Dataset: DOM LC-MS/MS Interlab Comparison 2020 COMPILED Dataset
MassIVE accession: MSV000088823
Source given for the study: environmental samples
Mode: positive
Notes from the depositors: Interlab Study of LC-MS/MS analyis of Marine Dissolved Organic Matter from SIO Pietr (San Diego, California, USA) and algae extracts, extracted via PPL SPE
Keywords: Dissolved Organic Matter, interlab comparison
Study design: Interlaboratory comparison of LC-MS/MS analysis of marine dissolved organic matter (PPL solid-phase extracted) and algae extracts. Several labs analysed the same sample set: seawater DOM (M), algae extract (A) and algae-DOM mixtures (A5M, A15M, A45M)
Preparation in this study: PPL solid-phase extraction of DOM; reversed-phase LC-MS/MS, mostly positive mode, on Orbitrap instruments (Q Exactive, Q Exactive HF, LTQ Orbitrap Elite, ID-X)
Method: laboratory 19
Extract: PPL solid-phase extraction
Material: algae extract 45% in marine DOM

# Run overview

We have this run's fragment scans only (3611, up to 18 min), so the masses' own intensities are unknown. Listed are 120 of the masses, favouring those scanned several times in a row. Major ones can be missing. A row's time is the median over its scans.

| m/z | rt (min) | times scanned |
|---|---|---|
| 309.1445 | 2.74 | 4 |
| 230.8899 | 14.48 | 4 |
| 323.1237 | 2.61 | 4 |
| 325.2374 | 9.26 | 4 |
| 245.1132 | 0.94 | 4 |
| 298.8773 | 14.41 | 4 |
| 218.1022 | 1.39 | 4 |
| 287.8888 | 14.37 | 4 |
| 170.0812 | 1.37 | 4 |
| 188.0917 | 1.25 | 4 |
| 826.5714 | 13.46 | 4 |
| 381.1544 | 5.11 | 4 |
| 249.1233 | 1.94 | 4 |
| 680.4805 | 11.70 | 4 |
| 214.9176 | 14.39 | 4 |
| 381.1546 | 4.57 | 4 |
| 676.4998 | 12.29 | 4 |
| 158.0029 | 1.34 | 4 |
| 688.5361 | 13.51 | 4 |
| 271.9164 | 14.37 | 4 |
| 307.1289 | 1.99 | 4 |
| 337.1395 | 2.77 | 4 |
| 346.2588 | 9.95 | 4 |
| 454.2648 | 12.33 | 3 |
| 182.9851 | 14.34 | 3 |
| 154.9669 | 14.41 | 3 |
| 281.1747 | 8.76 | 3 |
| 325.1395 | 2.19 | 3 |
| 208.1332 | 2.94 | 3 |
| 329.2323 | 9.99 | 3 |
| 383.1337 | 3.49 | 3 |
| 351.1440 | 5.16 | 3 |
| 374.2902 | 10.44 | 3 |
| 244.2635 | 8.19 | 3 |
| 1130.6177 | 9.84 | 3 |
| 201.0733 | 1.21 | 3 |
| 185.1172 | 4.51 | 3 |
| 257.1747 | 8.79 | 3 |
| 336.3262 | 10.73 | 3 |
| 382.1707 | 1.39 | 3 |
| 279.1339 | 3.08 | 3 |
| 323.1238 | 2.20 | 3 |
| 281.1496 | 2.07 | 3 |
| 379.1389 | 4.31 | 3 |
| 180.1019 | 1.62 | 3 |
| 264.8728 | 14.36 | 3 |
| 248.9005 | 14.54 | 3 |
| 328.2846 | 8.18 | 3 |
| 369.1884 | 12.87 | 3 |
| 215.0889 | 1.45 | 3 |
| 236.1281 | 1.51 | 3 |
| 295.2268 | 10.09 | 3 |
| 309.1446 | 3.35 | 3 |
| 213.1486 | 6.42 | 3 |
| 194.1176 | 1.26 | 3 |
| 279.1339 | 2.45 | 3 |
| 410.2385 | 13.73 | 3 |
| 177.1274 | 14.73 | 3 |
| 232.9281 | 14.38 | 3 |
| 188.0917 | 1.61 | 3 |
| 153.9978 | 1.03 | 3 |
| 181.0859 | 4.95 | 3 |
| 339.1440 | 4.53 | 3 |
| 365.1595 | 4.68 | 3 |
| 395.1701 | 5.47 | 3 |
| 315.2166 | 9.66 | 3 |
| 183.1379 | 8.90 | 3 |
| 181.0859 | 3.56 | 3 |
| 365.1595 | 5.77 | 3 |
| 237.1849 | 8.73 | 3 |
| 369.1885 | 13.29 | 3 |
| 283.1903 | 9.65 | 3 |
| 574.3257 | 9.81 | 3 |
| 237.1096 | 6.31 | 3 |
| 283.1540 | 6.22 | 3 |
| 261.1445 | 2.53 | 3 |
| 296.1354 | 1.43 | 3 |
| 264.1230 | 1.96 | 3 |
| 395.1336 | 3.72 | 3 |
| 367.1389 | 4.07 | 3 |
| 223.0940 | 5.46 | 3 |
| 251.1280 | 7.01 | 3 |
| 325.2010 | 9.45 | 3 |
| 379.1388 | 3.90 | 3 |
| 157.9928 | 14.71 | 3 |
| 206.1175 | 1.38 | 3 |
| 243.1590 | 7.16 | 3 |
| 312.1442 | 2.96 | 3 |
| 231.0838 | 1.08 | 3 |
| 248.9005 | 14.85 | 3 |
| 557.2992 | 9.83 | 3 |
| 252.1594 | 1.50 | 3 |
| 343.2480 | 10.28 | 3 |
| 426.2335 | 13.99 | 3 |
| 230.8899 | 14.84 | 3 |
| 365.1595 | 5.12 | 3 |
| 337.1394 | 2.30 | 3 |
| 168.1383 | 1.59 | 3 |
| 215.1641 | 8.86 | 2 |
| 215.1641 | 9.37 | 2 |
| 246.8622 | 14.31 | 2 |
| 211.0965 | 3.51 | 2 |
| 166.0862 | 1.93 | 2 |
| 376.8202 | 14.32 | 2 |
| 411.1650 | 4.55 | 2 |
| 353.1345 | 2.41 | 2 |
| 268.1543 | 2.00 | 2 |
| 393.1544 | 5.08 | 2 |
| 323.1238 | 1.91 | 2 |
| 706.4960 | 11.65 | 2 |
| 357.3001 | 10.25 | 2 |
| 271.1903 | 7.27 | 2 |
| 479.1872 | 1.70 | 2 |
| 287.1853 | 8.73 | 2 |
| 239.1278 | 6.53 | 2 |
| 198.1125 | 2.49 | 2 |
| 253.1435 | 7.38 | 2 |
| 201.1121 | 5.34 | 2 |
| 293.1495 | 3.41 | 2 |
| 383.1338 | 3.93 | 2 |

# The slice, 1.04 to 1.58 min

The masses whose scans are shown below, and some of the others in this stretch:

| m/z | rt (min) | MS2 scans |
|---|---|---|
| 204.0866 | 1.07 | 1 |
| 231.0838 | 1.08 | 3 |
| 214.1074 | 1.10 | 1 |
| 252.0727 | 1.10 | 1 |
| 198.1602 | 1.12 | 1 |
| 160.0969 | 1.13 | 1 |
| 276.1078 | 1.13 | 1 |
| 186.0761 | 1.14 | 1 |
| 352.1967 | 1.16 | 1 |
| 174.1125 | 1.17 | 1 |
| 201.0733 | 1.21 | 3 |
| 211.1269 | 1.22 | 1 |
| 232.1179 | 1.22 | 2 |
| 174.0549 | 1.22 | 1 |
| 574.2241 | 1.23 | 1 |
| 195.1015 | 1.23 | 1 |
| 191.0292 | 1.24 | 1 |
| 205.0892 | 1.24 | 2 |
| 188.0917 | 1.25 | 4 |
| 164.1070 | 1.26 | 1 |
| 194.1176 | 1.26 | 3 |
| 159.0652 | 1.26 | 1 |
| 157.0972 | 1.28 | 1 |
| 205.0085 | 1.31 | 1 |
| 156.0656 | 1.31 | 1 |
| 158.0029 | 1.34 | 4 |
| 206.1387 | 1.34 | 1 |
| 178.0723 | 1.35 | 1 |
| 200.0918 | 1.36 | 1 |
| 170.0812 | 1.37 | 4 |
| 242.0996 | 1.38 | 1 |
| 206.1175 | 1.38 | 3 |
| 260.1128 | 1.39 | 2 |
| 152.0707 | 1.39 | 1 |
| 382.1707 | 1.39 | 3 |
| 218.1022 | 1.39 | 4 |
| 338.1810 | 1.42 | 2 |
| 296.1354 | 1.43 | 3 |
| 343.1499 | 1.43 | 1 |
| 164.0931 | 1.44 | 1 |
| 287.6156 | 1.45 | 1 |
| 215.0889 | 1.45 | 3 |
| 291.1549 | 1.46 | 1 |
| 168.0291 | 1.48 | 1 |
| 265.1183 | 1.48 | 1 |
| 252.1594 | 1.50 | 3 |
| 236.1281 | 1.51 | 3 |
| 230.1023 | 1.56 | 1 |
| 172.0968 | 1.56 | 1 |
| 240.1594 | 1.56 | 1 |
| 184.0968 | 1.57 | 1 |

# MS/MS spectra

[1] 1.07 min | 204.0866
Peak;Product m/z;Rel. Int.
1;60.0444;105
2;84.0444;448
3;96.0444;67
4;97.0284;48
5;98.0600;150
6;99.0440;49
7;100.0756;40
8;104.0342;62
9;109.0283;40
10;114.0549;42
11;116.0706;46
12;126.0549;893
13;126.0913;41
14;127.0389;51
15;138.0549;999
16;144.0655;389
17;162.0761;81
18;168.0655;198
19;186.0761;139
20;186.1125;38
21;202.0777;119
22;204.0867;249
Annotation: Putatively N-acetylglucosamine (C8H15NO6, [M+H-H2O]+): CC(=O)NC1C(O)OC(CO)C(O)C1O The spectrum does not separate it from N-Acetyl-D-Mannosamine (CC(O)=NC(C=O)C(O)C(O)C(O)CO). Class: Organooxygen compounds.
Fragment ions: m/z 60.0444 C2H6NO+; m/z 84.0444 C4H6NO+; m/z 96.0444 C5H6NO+; m/z 97.0284 C5H5O2+; m/z 98.0600 C5H8NO+; m/z 99.0440 C5H7O2+; m/z 109.0283 C6H5O2+; m/z 114.0549 C5H8NO2+ (loss of C3H6O3); m/z 126.0549 C6H8NO2+ (loss of C2H6O3); m/z 127.0389 C6H7O3+ (loss of C2H7NO2); m/z 138.0549 C7H8NO2+; m/z 144.0655 C6H10NO3+ (loss of C2H4O2); m/z 162.0761 C6H12NO4+ (loss of C2H2O); m/z 168.0655 C8H10NO3+ (loss of 2 H2O); m/z 186.0761 C8H12NO4+ (loss of H2O); m/z 204.0867 precursor

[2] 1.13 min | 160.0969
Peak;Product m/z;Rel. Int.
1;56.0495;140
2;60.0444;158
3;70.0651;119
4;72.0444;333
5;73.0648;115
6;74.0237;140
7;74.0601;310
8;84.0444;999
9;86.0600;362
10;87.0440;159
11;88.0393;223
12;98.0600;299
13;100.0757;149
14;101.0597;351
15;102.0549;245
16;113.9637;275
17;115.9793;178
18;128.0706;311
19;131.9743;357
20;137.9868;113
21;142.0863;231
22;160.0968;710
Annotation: Composition C7H14NO3+; not identified further. (p = 1.00).
Fragment ions: m/z 56.0495 C3H6N+; m/z 60.0444 C2H6NO+; m/z 70.0651 C4H8N+ (loss of C3H6O3); m/z 72.0444 C3H6NO+ (loss of C4H8O2); m/z 73.0648 C4H9O+ (loss of C3H5NO2); m/z 74.0237 C2H4NO2+ (loss of C5H10O); m/z 74.0601 C3H8NO+ (loss of C4H6O2); m/z 84.0444 C4H6NO+ (loss of C3H8O2); m/z 86.0600 C4H8NO+ (loss of C3H6O2); m/z 87.0440 C4H7O2+ (loss of C3H7NO); m/z 88.0393 C3H6NO2+ (loss of C4H8O); m/z 98.0600 C5H8NO+ (loss of C2H6O2); m/z 100.0757 C5H10NO+ (loss of C2H4O2); m/z 101.0597 C5H9O2+ (loss of C2H5NO); m/z 102.0549 C4H8NO2+ (loss of C3H6O); m/z 128.0706 C6H10NO2+ (loss of CH4O); m/z 142.0863 C7H12NO2+ (loss of H2O); m/z 160.0968 precursor

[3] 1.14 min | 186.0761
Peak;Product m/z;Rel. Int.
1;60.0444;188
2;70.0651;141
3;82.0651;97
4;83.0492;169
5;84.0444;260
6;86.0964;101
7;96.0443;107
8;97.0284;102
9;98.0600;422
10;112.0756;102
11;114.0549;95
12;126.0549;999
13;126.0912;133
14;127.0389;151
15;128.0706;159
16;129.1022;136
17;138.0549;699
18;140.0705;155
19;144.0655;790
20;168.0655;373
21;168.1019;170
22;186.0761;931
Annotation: Appears at about the same time as scan 1, and the two masses fit one molecule, C8H15NO6, as [M+H-H2O]+ there and [M+H-2H2O]+ here. The ion is then C8H12NO4+.
Fragment ions: m/z 60.0444 C2H6NO+; m/z 70.0651 C4H8N+; m/z 82.0651 C5H8N+; m/z 83.0492 C5H7O+; m/z 84.0444 C4H6NO+; m/z 86.0964 C5H12N+ (loss of C3O4); m/z 96.0443 C5H6NO+ (loss of C3H6O3); m/z 97.0284 C5H5O2+ (loss of C3H7NO2); m/z 98.0600 C5H8NO+ (loss of C3H4O3); m/z 112.0756 C6H10NO+ (loss of C2H2O3); m/z 114.0549 C5H8NO2+ (loss of C3H4O2); m/z 126.0549 C6H8NO2+ (loss of C2H4O2); m/z 127.0389 C6H7O3+ (loss of C2H5NO); m/z 128.0706 C6H10NO2+ (loss of C2H2O2); m/z 138.0549 C7H8NO2+ (loss of CH4O2); m/z 140.0705 C7H10NO2+ (loss of CH2O2); m/z 144.0655 C6H10NO3+ (loss of C2H2O); m/z 168.0655 C8H10NO3+ (loss of H2O); m/z 186.0761 precursor

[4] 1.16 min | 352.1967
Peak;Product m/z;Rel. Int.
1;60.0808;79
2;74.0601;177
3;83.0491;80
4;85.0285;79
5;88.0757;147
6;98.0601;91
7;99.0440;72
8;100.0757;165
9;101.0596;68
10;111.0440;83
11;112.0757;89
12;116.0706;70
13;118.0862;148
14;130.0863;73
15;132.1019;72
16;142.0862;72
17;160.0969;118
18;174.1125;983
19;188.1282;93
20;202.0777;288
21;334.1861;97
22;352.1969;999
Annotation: Composition C15H30NO8+; not identified further. (p = 0.99). Class: Organooxygen compounds.
Fragment ions: m/z 60.0808 C3H10N+; m/z 74.0601 C3H8NO+; m/z 83.0491 C5H7O+; m/z 85.0285 C4H5O2+; m/z 88.0757 C4H10NO+; m/z 98.0601 C5H8NO+; m/z 99.0440 C5H7O2+; m/z 100.0757 C5H10NO+; m/z 101.0596 C5H9O2+; m/z 111.0440 C6H7O2+; m/z 112.0757 C6H10NO+; m/z 116.0706 C5H10NO2+; m/z 118.0862 C5H12NO2+; m/z 130.0863 C6H12NO2+; m/z 132.1019 C6H14NO2+; m/z 142.0862 C7H12NO2+; m/z 160.0969 C7H14NO3+; m/z 174.1125 C8H16NO3+; m/z 188.1282 C9H18NO3+; m/z 334.1861 C15H28NO7+ (loss of H2O); m/z 352.1969 precursor

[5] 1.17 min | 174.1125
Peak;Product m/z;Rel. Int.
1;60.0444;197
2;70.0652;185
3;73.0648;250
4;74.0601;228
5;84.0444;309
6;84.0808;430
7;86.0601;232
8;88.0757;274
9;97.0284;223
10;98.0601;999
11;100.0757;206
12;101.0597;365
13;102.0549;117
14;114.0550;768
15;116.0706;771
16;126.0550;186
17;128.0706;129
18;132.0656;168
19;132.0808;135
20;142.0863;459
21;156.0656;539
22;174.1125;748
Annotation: Composition C8H16NO3+; not identified further. Possibly formed in the source. (p = 1.00).
Fragment ions: m/z 60.0444 C2H6NO+; m/z 70.0652 C4H8N+; m/z 73.0648 C4H9O+; m/z 74.0601 C3H8NO+; m/z 84.0444 C4H6NO+ (loss of C4H10O2); m/z 84.0808 C5H10N+ (loss of C3H6O3); m/z 86.0601 C4H8NO+ (loss of C4H8O2); m/z 88.0757 C4H10NO+ (loss of C4H6O2); m/z 97.0284 C5H5O2+; m/z 98.0601 C5H8NO+ (loss of C3H8O2); m/z 100.0757 C5H10NO+ (loss of C3H6O2); m/z 101.0597 C5H9O2+ (loss of C3H7NO); m/z 102.0549 C4H8NO2+ (loss of C4H8O); m/z 114.0550 C5H8NO2+ (loss of C3H8O); m/z 116.0706 C5H10NO2+ (loss of C3H6O); m/z 126.0550 C6H8NO2+; m/z 128.0706 C6H10NO2+ (loss of C2H6O); m/z 132.0656 C5H10NO3+ (loss of C3H6); m/z 142.0863 C7H12NO2+ (loss of CH4O); m/z 174.1125 precursor

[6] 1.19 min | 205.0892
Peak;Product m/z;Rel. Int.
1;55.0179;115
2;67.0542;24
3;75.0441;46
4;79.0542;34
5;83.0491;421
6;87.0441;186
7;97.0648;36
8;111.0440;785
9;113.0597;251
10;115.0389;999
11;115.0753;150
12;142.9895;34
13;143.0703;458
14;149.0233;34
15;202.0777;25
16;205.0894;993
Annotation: Tentative composition C9H17O3S+. (p = 0.60).
Fragment ions: m/z 55.0179 C3H3O+; m/z 75.0441 C3H7O2+; m/z 83.0491 C5H7O+; m/z 87.0441 C4H7O2+; m/z 111.0440 C6H7O2+; m/z 113.0597 C6H9O2+ (loss of C3H8OS); m/z 115.0389 C5H7O3+ (loss of C4H10S); m/z 115.0753 C6H11O2+ (loss of C3H6OS); m/z 143.0703 C7H11O3+ (loss of C2H6S); m/z 205.0894 precursor

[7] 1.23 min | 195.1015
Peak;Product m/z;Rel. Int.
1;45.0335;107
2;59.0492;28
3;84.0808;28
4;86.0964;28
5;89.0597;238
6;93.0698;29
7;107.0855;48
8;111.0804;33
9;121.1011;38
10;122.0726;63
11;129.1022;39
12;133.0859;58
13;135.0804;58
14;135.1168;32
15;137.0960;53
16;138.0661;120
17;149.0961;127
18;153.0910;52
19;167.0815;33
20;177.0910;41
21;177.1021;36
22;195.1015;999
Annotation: Precursor loses H2O to 177.0910, C2H2O to 153.0910, CH2O2 to 149.0961, C2H4O2 to 135.0804. By mass alone: 167.0815 C8H11N2O2+, 153.0910 C9H13O2+, 149.0961 C10H13O+, 138.0661 C6H8N3O+, 135.1168 C10H15+, 135.0804 C9H11O+, 129.1022 C6H13N2O+, 111.0804 C7H11O+, 107.0855 C8H11+, 93.0698 C7H9+, 89.0597 C4H9O2+, 86.0964 C5H12N+, 84.0808 C5H10N+, 59.0492 C3H7O+, 45.0335 C2H5O+. Often a marker: 89.0597 (polyethylene glycol unit); isomers are possible. Formula: undetermined. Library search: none.

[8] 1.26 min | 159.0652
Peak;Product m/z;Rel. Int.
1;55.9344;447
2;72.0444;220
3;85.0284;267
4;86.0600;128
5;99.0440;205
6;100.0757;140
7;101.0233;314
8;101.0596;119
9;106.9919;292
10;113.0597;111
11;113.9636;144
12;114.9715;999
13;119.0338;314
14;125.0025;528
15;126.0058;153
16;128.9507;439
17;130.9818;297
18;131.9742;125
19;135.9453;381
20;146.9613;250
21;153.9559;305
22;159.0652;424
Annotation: Tentative composition C7H11O4+. Some main peaks are unassigned, so the spectrum may be mixed.

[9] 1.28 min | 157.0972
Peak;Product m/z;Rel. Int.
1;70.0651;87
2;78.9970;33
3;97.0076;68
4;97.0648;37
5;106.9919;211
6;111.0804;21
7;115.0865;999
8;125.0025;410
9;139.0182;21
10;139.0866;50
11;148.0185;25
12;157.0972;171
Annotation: C7H13N2O2+; most likely C7H12N2O2 as [M+H]+. No structure assigned. (p = 0.90).
Fragment ions: m/z 70.0651 C4H8N+ (loss of C3H5NO2); m/z 115.0865 C5H11N2O+ (loss of C2H2O); m/z 139.0866 C7H11N2O+ (loss of H2O); m/z 157.0972 precursor

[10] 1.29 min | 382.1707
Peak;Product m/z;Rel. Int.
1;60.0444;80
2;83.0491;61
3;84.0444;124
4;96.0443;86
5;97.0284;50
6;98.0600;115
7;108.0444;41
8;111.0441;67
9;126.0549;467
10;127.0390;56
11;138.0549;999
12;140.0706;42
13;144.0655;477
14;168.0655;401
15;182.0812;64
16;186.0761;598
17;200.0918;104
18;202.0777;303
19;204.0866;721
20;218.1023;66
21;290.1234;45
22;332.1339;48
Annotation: C15H28NO10+; most likely C15H27NO10 as [M+H]+. No structure assigned. (p = 0.98). Class: Organooxygen compounds.
Fragment ions: m/z 60.0444 C2H6NO+; m/z 83.0491 C5H7O+; m/z 84.0444 C4H6NO+; m/z 96.0443 C5H6NO+; m/z 97.0284 C5H5O2+; m/z 98.0600 C5H8NO+; m/z 108.0444 C6H6NO+; m/z 111.0441 C6H7O2+; m/z 126.0549 C6H8NO2+; m/z 127.0390 C6H7O3+; m/z 138.0549 C7H8NO2+; m/z 140.0706 C7H10NO2+; m/z 144.0655 C6H10NO3+; m/z 168.0655 C8H10NO3+; m/z 182.0812 C9H12NO3+; m/z 186.0761 C8H12NO4+; m/z 200.0918 C9H14NO4+; m/z 204.0866 C8H14NO5+; m/z 218.1023 C9H16NO5+; m/z 290.1234 C12H20NO7+ (loss of C3H8O3); m/z 332.1339 C14H22NO8+

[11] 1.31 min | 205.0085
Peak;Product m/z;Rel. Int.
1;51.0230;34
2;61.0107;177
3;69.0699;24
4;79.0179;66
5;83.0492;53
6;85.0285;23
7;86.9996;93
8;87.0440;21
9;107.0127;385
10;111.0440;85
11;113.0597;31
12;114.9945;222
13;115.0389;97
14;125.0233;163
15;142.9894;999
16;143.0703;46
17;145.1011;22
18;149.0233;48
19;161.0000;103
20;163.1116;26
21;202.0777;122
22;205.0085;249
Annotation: Probably not a sample metabolite as such: calcium adduct ion, CaC5H11NO3S+. (p = 0.60)

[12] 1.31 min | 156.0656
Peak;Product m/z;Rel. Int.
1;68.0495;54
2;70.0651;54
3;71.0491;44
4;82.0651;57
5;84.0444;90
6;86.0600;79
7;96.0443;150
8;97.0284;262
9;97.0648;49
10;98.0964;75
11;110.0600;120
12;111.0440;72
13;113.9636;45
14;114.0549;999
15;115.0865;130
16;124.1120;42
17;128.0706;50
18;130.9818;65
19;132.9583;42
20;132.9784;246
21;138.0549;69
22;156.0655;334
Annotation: Composition C7H10NO3+; not identified further. (p = 0.99).
Fragment ions: m/z 68.0495 C4H6N+ (loss of C3H4O3); m/z 70.0651 C4H8N+ (loss of C3H2O3); m/z 71.0491 C4H7O+ (loss of C3H3NO2); m/z 82.0651 C5H8N+ (loss of C2H2O3); m/z 84.0444 C4H6NO+ (loss of C3H4O2); m/z 86.0600 C4H8NO+ (loss of C3H2O2); m/z 96.0443 C5H6NO+ (loss of C2H4O2); m/z 97.0284 C5H5O2+ (loss of C2H5NO); m/z 97.0648 C6H9O+ (loss of CHNO2); m/z 110.0600 C6H8NO+ (loss of CH2O2); m/z 111.0440 C6H7O2+ (loss of CH3NO); m/z 114.0549 C5H8NO2+ (loss of C2H2O); m/z 128.0706 C6H10NO2+ (loss of CO); m/z 138.0549 C7H8NO2+ (loss of H2O); m/z 156.0655 precursor

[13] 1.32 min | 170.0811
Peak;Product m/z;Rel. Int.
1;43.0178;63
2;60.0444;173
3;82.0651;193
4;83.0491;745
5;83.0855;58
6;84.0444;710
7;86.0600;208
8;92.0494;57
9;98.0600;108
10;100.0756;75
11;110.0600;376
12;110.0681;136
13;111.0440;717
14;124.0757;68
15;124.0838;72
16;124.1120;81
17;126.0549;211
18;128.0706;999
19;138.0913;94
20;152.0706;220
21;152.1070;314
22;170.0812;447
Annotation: Composition C8H12NO3+; not identified further. (p = 1.00).
Fragment ions: m/z 43.0178 C2H3O+; m/z 60.0444 C2H6NO+; m/z 82.0651 C5H8N+ (loss of C3H4O3); m/z 83.0491 C5H7O+ (loss of C3H5NO2); m/z 83.0855 C6H11+ (loss of C2HNO3); m/z 84.0444 C4H6NO+ (loss of C4H6O2); m/z 86.0600 C4H8NO+ (loss of C4H4O2); m/z 92.0494 C6H6N+ (loss of C2H6O3); m/z 98.0600 C5H8NO+ (loss of C3H4O2); m/z 100.0756 C5H10NO+ (loss of C3H2O2); m/z 110.0600 C6H8NO+ (loss of C2H4O2); m/z 111.0440 C6H7O2+ (loss of C2H5NO); m/z 124.0757 C7H10NO+ (loss of CH2O2); m/z 126.0549 C6H8NO2+ (loss of C2H4O); m/z 128.0706 C6H10NO2+ (loss of C2H2O); m/z 152.0706 C8H10NO2+ (loss of H2O); m/z 170.0812 precursor

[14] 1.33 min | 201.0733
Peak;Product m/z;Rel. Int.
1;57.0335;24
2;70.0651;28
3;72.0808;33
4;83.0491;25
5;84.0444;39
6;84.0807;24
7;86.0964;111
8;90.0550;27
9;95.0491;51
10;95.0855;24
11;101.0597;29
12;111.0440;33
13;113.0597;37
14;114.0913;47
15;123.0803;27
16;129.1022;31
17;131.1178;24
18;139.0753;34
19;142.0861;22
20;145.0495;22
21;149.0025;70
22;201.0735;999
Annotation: By mass alone: 145.0495 C6H9O4+, 101.0597 C5H9O2+, 90.0550 C3H8NO2+, 84.0444 C4H6NO+, 70.0651 C4H8N+, 57.0335 C3H5O+. Often a marker: 84.0444 (glutamate or glutamine fragment), 70.0651 (proline immonium); isomers are possible. Formula: undetermined. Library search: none.

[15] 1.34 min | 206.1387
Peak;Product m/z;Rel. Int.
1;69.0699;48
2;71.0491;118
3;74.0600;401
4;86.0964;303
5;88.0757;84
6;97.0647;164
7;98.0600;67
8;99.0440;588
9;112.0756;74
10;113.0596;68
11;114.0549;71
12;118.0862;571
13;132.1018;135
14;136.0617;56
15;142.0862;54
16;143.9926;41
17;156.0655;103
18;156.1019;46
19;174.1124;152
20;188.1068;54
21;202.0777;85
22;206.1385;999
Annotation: Composition C9H20NO4+; not identified further. (p = 0.99).
Fragment ions: m/z 69.0699 C5H9+; m/z 71.0491 C4H7O+; m/z 74.0600 C3H8NO+; m/z 86.0964 C5H12N+; m/z 88.0757 C4H10NO+; m/z 97.0647 C6H9O+; m/z 98.0600 C5H8NO+; m/z 99.0440 C5H7O2+; m/z 112.0756 C6H10NO+; m/z 113.0596 C6H9O2+; m/z 118.0862 C5H12NO2+ (loss of C4H8O2); m/z 132.1018 C6H14NO2+ (loss of C3H6O2); m/z 142.0862 C7H12NO2+; m/z 156.1019 C8H14NO2+; m/z 174.1124 C8H16NO3+ (loss of CH4O); m/z 206.1385 precursor

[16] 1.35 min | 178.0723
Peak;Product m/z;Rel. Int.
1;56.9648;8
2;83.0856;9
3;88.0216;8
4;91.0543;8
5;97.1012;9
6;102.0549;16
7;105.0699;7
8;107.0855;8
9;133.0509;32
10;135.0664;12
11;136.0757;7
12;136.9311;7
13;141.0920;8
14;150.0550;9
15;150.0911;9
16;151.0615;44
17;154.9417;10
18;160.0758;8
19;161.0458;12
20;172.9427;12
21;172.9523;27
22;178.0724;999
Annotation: C7H8N5O+; most likely C7H7N5O as [M+H]+. No structure assigned.

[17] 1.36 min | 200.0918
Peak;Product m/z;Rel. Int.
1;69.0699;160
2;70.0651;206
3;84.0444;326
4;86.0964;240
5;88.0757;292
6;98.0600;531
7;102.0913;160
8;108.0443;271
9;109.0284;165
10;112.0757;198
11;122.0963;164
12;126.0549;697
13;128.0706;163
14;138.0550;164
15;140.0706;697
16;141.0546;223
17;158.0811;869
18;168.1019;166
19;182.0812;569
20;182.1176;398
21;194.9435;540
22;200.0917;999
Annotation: Composition C9H14NO4+; not identified further. Possibly formed in the source. (p = 1.00).
Fragment ions: m/z 69.0699 C5H9+; m/z 70.0651 C4H8N+; m/z 84.0444 C4H6NO+; m/z 86.0964 C5H12N+; m/z 88.0757 C4H10NO+; m/z 98.0600 C5H8NO+; m/z 102.0913 C5H12NO+ (loss of C4H2O3); m/z 108.0443 C6H6NO+ (loss of C3H8O3); m/z 109.0284 C6H5O2+ (loss of C3H9NO2); m/z 112.0757 C6H10NO+ (loss of C3H4O3); m/z 122.0963 C8H12N+ (loss of CH2O4); m/z 126.0549 C6H8NO2+ (loss of C3H6O2); m/z 128.0706 C6H10NO2+ (loss of C3H4O2); m/z 138.0550 C7H8NO2+ (loss of C2H6O2); m/z 140.0706 C7H10NO2+ (loss of C2H4O2); m/z 141.0546 C7H9O3+ (loss of C2H5NO); m/z 158.0811 C7H12NO3+ (loss of C2H2O); m/z 182.0812 C9H12NO3+ (loss of H2O); m/z 200.0917 precursor

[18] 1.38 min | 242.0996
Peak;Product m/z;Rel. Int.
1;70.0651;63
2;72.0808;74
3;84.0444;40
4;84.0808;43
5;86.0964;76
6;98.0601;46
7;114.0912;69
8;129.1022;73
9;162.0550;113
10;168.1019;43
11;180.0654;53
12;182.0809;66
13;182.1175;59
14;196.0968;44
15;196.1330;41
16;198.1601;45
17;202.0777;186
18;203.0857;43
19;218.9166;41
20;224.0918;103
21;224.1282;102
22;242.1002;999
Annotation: By mass alone: 114.0912 C6H12NO+, 98.0601 C5H8NO+, 86.0964 C5H12N+, 84.0808 C5H10N+, 84.0444 C4H6NO+, 72.0808 C4H10N+, 70.0651 C4H8N+. Often a marker: 86.0964 (leucine or isoleucine immonium), 84.0808 (lysine or pipecolate immonium), 84.0444 (glutamate or glutamine fragment); isomers are possible. Formula: undetermined. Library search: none.

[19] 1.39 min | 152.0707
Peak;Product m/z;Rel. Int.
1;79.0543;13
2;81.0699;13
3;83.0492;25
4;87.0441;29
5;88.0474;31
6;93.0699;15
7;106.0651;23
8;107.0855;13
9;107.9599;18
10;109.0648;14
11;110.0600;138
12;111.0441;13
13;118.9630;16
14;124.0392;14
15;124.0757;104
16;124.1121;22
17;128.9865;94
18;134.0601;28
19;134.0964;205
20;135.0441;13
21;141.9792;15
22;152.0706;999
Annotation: C8H10NO2+; most likely C8H9NO2 as [M+H]+. No structure assigned.

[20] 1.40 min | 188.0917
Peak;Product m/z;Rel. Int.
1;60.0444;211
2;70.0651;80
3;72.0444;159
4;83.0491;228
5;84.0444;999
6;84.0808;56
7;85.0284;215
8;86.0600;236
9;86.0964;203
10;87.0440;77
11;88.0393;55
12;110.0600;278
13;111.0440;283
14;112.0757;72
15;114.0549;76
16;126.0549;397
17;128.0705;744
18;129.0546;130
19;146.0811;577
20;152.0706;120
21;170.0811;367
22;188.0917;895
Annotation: Composition C8H14NO4+; not identified further. (p = 1.00). Class: Organooxygen compounds.
Fragment ions: m/z 60.0444 C2H6NO+; m/z 70.0651 C4H8N+; m/z 72.0444 C3H6NO+; m/z 83.0491 C5H7O+; m/z 84.0444 C4H6NO+; m/z 84.0808 C5H10N+; m/z 85.0284 C4H5O2+; m/z 86.0600 C4H8NO+; m/z 86.0964 C5H12N+; m/z 87.0440 C4H7O2+; m/z 88.0393 C3H6NO2+; m/z 110.0600 C6H8NO+ (loss of C2H6O3); m/z 111.0440 C6H7O2+ (loss of C2H7NO2); m/z 112.0757 C6H10NO+ (loss of C2H4O3); m/z 114.0549 C5H8NO2+ (loss of C3H6O2); m/z 126.0549 C6H8NO2+ (loss of C2H6O2); m/z 128.0705 C6H10NO2+ (loss of C2H4O2); m/z 129.0546 C6H9O3+ (loss of C2H5NO); m/z 146.0811 C6H12NO3+ (loss of C2H2O); m/z 152.0706 C8H10NO2+ (loss of 2 H2O); m/z 170.0811 C8H12NO3+ (loss of H2O); m/z 188.0917 precursor

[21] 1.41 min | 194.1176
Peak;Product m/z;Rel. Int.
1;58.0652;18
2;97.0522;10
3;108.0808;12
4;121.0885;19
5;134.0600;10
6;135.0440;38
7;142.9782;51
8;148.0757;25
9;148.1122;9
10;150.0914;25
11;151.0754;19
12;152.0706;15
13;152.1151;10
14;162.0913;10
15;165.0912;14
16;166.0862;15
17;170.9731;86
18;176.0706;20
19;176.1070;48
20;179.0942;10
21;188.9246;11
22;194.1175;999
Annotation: Composition C11H16NO2+; not identified further. (p = 0.97).
Fragment ions: m/z 58.0652 C3H8N+; m/z 108.0808 C7H10N+ (loss of C4H6O2); m/z 134.0600 C8H8NO+ (loss of C3H8O); m/z 135.0440 C8H7O2+ (loss of C3H9N); m/z 148.0757 C9H10NO+ (loss of C2H6O); m/z 148.1122 C10H14N+ (loss of CH2O2); m/z 150.0914 C9H12NO+ (loss of C2H4O); m/z 151.0754 C9H11O2+ (loss of C2H5N); m/z 152.0706 C8H10NO2+ (loss of C3H6); m/z 162.0913 C10H12NO+ (loss of CH4O); m/z 165.0912 C10H13O2+ (loss of CH3N); m/z 166.0862 C9H12NO2+ (loss of C2H4); m/z 176.1070 C11H14NO+ (loss of H2O); m/z 179.0942 C10H13NO2+•; m/z 194.1175 precursor

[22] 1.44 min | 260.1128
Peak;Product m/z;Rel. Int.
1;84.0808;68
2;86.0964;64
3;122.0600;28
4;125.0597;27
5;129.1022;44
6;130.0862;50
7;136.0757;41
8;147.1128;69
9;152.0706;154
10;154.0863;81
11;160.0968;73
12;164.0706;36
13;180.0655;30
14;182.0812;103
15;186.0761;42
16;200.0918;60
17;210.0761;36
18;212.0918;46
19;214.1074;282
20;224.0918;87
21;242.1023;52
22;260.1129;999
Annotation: C11H18NO6+; most likely C11H17NO6 as [M+H]+. No structure assigned. (p = 0.95). Class: Carboxylic acids and derivatives.
Fragment ions: m/z 84.0808 C5H10N+; m/z 86.0964 C5H12N+; m/z 122.0600 C7H8NO+; m/z 125.0597 C7H9O2+; m/z 130.0862 C6H12NO2+; m/z 136.0757 C8H10NO+; m/z 152.0706 C8H10NO2+; m/z 154.0863 C8H12NO2+; m/z 160.0968 C7H14NO3+; m/z 164.0706 C9H10NO2+; m/z 180.0655 C9H10NO3+; m/z 182.0812 C9H12NO3+ (loss of C2H6O3); m/z 186.0761 C8H12NO4+ (loss of C3H6O2); m/z 200.0918 C9H14NO4+ (loss of C2H4O2); m/z 210.0761 C10H12NO4+; m/z 212.0918 C10H14NO4+ (loss of CH4O2); m/z 214.1074 C10H16NO4+ (loss of CH2O2); m/z 224.0918 C11H14NO4+ (loss of 2 H2O); m/z 242.1023 C11H16NO5+ (loss of H2O); m/z 260.1129 precursor

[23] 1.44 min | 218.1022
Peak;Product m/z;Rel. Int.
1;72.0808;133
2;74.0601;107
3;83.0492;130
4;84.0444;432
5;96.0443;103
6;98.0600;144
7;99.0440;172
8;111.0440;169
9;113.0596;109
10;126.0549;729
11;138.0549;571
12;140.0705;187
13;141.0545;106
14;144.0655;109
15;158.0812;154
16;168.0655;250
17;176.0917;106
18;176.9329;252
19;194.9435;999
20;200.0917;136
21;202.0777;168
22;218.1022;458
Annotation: Composition C9H16NO5+; not identified further. Possibly formed in the source. (p = 1.00).
Fragment ions: m/z 72.0808 C4H10N+; m/z 74.0601 C3H8NO+; m/z 83.0492 C5H7O+; m/z 84.0444 C4H6NO+; m/z 96.0443 C5H6NO+; m/z 98.0600 C5H8NO+; m/z 99.0440 C5H7O2+; m/z 111.0440 C6H7O2+; m/z 113.0596 C6H9O2+; m/z 126.0549 C6H8NO2+ (loss of C3H8O3); m/z 138.0549 C7H8NO2+; m/z 140.0705 C7H10NO2+ (loss of C2H6O3); m/z 141.0545 C7H9O3+ (loss of C2H7NO2); m/z 144.0655 C6H10NO3+ (loss of C3H6O2); m/z 158.0812 C7H12NO3+ (loss of C2H4O2); m/z 168.0655 C8H10NO3+; m/z 176.0917 C7H14NO4+ (loss of C2H2O); m/z 200.0917 C9H14NO4+ (loss of H2O); m/z 218.1022 precursor

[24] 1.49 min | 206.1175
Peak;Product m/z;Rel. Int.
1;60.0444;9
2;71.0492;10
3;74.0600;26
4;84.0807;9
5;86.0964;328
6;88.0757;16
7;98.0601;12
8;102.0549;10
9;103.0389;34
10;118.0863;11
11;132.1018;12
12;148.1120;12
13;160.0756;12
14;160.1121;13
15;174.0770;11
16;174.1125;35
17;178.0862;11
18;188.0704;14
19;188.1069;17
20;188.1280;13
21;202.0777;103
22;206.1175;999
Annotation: Composition C12H16NO2+; not identified further. (p = 0.98).
Fragment ions: m/z 74.0600 C3H8NO+; m/z 86.0964 C5H12N+; m/z 88.0757 C4H10NO+; m/z 188.1069 C12H14NO+ (loss of H2O); m/z 206.1175 precursor

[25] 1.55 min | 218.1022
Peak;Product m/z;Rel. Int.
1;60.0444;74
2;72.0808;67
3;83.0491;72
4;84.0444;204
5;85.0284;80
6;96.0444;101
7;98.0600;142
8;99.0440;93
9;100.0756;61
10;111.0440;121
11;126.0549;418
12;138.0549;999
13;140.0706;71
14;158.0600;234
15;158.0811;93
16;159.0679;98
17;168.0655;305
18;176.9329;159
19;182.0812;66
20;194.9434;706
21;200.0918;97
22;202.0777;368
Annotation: Composition C9H16NO5+; not identified further. (p = 1.00).
Fragment ions: m/z 60.0444 C2H6NO+; m/z 72.0808 C4H10N+; m/z 83.0491 C5H7O+; m/z 84.0444 C4H6NO+; m/z 85.0284 C4H5O2+; m/z 96.0444 C5H6NO+; m/z 98.0600 C5H8NO+; m/z 99.0440 C5H7O2+; m/z 100.0756 C5H10NO+; m/z 111.0440 C6H7O2+; m/z 126.0549 C6H8NO2+ (loss of C3H8O3); m/z 138.0549 C7H8NO2+; m/z 140.0706 C7H10NO2+ (loss of C2H6O3); m/z 158.0811 C7H12NO3+ (loss of C2H4O2); m/z 168.0655 C8H10NO3+; m/z 182.0812 C9H12NO3+ (loss of 2 H2O); m/z 200.0918 C9H14NO4+ (loss of H2O)

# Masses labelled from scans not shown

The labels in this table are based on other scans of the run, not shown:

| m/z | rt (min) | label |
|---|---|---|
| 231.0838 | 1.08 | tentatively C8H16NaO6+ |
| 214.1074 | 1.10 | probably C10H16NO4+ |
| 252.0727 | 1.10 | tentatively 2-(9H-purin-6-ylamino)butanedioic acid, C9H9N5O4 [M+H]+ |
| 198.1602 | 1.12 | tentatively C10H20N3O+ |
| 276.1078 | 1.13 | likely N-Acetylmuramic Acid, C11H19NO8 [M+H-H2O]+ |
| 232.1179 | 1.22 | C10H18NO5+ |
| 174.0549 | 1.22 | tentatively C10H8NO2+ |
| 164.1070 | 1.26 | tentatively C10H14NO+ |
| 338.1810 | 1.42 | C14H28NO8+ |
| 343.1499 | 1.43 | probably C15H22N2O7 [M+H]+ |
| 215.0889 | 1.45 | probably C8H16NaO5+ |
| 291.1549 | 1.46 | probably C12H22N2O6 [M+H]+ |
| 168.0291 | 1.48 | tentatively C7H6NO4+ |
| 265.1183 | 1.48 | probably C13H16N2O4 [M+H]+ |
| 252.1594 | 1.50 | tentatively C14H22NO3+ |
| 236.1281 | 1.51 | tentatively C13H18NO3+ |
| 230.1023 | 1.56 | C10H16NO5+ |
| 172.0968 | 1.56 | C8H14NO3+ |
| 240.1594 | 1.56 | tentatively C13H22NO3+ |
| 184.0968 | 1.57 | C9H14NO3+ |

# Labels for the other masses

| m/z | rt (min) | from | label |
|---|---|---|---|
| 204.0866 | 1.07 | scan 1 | putatively N-acetylglucosamine or an isomer, C8H15NO6 [M+H-H2O]+ |
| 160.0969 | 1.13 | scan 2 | C7H14NO3+ |
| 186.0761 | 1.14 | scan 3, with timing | probably [M+H-2H2O]+ of the molecule that gives 204.0866 (putatively N-acetylglucosamine or an isomer) |
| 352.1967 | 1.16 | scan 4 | C15H30NO8+ |
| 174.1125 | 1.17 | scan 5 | C8H16NO3+ |
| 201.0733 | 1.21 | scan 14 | unlabelled |
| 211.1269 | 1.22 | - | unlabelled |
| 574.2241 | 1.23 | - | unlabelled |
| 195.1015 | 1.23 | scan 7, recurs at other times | unlabelled (perhaps background, or a peak's tail) |
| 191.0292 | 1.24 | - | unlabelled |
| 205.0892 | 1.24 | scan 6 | tentatively C9H17O3S+ |
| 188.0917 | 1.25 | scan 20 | C8H14NO4+ |
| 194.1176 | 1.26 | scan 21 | C11H16NO2+ |
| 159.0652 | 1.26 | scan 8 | tentatively C7H11O4+ (the spectrum may be mixed) |
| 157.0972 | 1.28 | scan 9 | probably C7H12N2O2 [M+H]+ |
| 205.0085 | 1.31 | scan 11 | probably a calcium adduct ion |
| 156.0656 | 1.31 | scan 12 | C7H10NO3+ |
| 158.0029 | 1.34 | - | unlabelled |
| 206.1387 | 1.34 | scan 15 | C9H20NO4+ |
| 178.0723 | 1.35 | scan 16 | probably C7H7N5O [M+H]+ |
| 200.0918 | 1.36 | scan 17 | C9H14NO4+ |
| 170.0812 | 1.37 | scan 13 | C8H12NO3+ |
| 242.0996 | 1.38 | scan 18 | unlabelled |
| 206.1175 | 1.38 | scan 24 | C12H16NO2+ |
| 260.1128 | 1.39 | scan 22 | probably C11H17NO6 [M+H]+ |
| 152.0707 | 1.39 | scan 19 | probably C8H9NO2 [M+H]+ |
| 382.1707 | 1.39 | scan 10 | probably C15H27NO10 [M+H]+ |
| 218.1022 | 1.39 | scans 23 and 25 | C9H16NO5+ |
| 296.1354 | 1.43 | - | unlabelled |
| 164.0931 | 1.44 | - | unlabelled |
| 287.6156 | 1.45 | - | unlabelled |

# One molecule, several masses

- At 1.07 min, 2 masses probably come from one molecule, putatively N-acetylglucosamine or an isomer (C8H15NO6): 204.0866 [M+H-H2O]+ and 186.0761 [M+H-2H2O]+.